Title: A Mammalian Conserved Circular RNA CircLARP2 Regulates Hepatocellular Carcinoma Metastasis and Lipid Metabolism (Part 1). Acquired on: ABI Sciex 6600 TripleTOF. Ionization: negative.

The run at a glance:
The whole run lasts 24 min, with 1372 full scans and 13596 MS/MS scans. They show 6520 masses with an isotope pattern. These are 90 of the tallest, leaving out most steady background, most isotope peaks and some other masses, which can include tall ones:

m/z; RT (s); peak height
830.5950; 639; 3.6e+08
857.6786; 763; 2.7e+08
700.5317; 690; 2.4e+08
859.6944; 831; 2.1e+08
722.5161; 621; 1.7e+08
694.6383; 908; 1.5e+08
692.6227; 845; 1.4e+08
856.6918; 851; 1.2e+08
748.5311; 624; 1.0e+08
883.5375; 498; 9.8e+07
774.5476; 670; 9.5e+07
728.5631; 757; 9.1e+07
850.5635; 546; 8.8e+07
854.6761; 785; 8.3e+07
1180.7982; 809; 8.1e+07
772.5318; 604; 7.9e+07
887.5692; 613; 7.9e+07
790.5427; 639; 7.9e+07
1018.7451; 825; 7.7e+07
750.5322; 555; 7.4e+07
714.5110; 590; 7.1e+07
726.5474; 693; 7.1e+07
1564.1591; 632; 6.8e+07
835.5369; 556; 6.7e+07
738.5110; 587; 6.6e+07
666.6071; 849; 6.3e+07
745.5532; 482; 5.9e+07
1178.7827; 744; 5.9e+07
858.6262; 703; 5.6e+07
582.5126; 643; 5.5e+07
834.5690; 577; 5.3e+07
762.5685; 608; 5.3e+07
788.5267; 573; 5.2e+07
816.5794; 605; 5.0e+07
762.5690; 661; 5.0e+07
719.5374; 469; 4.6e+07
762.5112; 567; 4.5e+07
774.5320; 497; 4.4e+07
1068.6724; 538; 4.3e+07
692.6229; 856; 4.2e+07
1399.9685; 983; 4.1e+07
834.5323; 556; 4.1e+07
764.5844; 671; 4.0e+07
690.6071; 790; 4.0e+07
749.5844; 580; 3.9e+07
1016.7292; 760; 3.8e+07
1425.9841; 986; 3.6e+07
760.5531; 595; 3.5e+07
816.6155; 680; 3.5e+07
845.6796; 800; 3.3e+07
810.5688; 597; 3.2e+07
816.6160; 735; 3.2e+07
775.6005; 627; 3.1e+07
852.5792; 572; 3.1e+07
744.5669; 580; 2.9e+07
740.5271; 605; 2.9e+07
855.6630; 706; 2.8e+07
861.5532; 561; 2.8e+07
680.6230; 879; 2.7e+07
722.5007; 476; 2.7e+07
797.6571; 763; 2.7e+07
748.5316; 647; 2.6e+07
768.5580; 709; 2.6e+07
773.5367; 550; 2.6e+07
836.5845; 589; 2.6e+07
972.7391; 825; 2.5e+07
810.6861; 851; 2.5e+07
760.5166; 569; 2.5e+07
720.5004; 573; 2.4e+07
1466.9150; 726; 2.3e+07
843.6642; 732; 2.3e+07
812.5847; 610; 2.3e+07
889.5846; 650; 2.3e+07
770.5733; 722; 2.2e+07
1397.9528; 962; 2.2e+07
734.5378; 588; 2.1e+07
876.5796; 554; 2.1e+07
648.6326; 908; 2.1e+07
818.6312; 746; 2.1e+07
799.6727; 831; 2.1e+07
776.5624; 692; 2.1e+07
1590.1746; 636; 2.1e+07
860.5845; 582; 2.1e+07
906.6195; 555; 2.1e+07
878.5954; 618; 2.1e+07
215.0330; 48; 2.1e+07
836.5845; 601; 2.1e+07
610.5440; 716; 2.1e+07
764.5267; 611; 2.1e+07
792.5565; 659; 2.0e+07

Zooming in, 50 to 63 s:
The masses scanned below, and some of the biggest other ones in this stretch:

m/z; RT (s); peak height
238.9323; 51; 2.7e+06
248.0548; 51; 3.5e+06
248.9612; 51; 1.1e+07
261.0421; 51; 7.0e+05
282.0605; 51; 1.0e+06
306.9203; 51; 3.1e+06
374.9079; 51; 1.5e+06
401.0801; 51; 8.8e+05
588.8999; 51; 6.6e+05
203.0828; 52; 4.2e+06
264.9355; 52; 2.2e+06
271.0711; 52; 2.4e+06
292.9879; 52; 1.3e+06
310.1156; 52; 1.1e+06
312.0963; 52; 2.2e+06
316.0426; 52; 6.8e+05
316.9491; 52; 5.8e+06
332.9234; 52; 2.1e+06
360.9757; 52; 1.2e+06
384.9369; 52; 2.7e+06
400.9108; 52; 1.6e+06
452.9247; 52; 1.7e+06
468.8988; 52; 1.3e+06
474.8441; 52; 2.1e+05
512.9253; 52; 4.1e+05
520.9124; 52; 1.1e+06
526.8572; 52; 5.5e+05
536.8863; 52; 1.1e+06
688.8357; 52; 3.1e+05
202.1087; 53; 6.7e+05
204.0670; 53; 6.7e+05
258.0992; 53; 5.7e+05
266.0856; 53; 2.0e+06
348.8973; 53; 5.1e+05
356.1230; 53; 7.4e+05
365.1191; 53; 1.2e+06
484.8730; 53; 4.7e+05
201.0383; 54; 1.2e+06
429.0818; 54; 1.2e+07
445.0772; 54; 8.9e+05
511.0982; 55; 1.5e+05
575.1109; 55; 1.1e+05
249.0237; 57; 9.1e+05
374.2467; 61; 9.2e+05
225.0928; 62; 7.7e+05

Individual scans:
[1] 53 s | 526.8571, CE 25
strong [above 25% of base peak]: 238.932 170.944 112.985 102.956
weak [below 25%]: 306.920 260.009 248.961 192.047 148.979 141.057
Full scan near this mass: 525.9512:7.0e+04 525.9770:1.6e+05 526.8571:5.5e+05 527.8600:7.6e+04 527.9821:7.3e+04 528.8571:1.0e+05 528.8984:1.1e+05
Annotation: Likely inorganic or metal-containing ion.

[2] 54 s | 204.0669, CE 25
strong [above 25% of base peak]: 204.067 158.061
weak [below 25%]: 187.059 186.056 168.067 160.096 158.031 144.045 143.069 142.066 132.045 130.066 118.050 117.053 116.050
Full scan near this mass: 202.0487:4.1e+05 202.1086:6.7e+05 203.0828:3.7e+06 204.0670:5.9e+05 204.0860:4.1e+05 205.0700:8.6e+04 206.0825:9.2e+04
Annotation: Composition C11H10NO3-; not identified further. Likely class: Indoles and derivatives.
Peak assignments: 116.050: C8H6N- (loss of C3H4O3); 132.045: C8H6NO- (loss of C3H4O2); 158.061: C10H8NO- (loss of CH2O2); 186.056: C11H8NO2- (loss of H2O); 204.067: C11H10NO3- precursor

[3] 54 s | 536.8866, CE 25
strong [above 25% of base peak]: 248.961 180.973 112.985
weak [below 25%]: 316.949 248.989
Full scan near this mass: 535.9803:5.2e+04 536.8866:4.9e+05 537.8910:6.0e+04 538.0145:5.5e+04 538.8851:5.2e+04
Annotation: Likely inorganic or metal-containing ion.

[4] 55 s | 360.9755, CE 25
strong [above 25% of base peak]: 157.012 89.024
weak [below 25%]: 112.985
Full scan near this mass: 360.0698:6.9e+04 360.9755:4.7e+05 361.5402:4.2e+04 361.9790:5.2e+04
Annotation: Tentative formulas, best first: C14H5ClF3O6-, score 0.12.

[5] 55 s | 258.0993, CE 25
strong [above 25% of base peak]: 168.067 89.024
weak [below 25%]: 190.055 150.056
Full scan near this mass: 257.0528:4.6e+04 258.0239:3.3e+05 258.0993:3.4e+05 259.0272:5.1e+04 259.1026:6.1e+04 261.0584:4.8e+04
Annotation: Composition C11H16NO6-; not identified further.
Peak assignments: 150.056: C8H8NO2- (loss of C3H8O4); 168.067: C8H10NO3- (loss of C3H6O3)

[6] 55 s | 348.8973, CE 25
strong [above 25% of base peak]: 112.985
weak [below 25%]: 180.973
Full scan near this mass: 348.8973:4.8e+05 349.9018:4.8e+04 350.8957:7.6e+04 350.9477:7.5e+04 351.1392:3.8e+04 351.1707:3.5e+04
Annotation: Likely salt cluster ion: C5H3O8F3NaK2-.

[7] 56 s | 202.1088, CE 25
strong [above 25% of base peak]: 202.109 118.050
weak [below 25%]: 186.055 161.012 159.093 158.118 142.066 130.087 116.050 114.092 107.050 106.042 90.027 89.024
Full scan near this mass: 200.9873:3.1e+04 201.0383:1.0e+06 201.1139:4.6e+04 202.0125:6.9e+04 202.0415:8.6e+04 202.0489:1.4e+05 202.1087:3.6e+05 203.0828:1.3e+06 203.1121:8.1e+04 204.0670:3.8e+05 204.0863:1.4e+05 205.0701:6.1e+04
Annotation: C9H16NO4-; most likely C9H17NO4 as [M-H]-. No structure assigned.

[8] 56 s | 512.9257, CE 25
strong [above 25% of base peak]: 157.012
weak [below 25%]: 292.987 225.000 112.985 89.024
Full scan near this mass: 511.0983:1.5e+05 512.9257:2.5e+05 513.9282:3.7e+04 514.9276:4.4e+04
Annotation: Tentative formulas, best first: C14H8BrF2N2O12-, score 0.09.

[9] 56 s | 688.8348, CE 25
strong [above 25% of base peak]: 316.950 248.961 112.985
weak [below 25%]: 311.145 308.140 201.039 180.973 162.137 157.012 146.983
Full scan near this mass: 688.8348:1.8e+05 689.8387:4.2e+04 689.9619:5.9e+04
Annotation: Likely inorganic or metal-containing ion.

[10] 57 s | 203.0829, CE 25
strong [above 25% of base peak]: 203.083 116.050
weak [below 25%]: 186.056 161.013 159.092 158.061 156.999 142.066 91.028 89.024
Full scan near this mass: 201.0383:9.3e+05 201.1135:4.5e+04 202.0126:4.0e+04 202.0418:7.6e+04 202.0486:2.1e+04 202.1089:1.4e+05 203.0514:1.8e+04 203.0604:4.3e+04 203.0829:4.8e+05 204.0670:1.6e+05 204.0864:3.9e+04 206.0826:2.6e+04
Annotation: Precursor loses NH3 to 186.056, CO2 to 159.092.

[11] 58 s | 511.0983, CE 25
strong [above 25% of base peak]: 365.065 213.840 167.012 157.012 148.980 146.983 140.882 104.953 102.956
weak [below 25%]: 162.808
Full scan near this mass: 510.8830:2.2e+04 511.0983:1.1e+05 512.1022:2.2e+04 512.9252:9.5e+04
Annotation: Likely inorganic or metal-containing ion.

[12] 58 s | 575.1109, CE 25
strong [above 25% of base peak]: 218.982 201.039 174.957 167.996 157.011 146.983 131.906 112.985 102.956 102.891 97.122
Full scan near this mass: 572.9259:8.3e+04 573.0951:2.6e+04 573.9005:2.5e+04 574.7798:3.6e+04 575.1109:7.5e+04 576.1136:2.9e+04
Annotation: Likely inorganic or metal-containing ion.

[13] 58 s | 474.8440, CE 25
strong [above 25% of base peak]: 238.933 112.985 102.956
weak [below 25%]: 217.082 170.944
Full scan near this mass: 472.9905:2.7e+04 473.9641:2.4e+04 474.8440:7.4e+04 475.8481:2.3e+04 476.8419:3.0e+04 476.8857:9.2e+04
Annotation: Likely inorganic or metal-containing ion.

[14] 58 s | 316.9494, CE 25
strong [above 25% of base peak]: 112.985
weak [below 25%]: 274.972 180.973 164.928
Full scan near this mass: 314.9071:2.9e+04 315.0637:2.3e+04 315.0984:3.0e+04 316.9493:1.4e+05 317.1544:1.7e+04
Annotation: Likely inorganic or metal-containing ion.

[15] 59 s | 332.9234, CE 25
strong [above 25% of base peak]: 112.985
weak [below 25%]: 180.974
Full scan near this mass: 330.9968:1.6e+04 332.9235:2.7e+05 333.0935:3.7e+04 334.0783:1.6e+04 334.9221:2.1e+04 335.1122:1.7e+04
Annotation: Likely inorganic or metal-containing ion.

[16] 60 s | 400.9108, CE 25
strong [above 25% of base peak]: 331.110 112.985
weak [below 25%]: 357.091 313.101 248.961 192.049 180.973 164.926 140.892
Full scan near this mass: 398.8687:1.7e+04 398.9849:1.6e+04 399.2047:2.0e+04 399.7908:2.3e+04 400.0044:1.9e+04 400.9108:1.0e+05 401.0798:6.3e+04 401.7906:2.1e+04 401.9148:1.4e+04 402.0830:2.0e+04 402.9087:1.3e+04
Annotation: Likely inorganic or metal-containing ion.

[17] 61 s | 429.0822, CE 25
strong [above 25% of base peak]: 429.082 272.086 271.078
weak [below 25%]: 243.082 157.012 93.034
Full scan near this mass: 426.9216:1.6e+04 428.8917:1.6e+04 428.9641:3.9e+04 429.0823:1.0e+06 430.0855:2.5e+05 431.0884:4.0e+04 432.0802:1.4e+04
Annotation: [M-H]- of C25H18O5S; a weak lead is O=C1C=CC(=C(c2ccc(O)cc2)c2ccccc2S(=O)(=O)Oc2ccccc2)C=C1 or something close to it.
Structure candidates for C25H18O5S [M-H]-, most likely first: O=C1C=CC(=C(c2ccc(O)cc2)c2ccccc2S(=O)(=O)Oc2ccccc2)C=C1 42%; O=S1(=O)OC(c2ccc(O)cc2)(c2ccc(O)cc2)c2cccc(-c3ccccc3)c21 (in silico) 3%; O=S(=O)(O)c1ccc2c(c1)C(c1ccc(O)cc1)(c1ccc(O)cc1)c1ccccc1-2 (in silico) 3%; not listed 52%
Peak assignments: 243.082: C18H11O- (loss of C7H6O4S); 271.078: C19H11O2- (loss of C6H6O3S); 272.086: C19H12O2-•; 429.082: C25H17O5S- precursor

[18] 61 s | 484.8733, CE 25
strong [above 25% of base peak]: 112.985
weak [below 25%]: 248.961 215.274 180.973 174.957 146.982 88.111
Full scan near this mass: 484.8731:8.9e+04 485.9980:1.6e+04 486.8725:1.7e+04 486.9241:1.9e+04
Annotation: Likely salt cluster ion: C7H7O14Na4K2-.

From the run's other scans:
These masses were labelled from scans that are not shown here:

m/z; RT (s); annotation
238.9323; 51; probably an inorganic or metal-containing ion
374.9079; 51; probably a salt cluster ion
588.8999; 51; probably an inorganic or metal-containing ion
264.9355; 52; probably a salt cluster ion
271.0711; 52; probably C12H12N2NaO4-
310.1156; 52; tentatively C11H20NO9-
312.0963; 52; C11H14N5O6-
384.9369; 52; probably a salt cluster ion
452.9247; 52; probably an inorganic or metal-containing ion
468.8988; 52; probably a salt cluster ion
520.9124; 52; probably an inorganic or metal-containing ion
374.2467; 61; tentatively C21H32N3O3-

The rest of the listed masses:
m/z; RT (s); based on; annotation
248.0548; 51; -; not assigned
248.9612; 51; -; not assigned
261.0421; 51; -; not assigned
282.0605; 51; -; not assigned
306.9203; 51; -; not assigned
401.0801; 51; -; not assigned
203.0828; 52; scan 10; not assigned
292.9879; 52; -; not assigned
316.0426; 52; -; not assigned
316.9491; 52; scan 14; probably an inorganic or metal-containing ion
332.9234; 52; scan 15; probably an inorganic or metal-containing ion
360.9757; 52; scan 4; not assigned
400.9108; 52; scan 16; probably an inorganic or metal-containing ion
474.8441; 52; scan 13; probably an inorganic or metal-containing ion
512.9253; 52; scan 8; not assigned
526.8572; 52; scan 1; probably an inorganic or metal-containing ion
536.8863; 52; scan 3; probably an inorganic or metal-containing ion
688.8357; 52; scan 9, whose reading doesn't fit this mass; not assigned
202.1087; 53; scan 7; probably C9H17NO4 [M-H]-
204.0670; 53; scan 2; C11H10NO3-
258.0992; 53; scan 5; C11H16NO6-
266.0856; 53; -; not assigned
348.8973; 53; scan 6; probably a salt cluster ion
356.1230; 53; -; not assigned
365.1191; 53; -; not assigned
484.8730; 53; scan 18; probably a salt cluster ion
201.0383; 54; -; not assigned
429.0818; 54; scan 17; tentatively O=C1C=CC(=C(c2ccc(O)cc2)c2ccccc2S(=O)(=O)Oc2ccccc2)C=C1 or an isomer, C25H18O5S [M-H]-, usually a lab contaminant
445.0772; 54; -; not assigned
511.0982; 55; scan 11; probably an inorganic or metal-containing ion
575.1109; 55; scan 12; probably an inorganic or metal-containing ion
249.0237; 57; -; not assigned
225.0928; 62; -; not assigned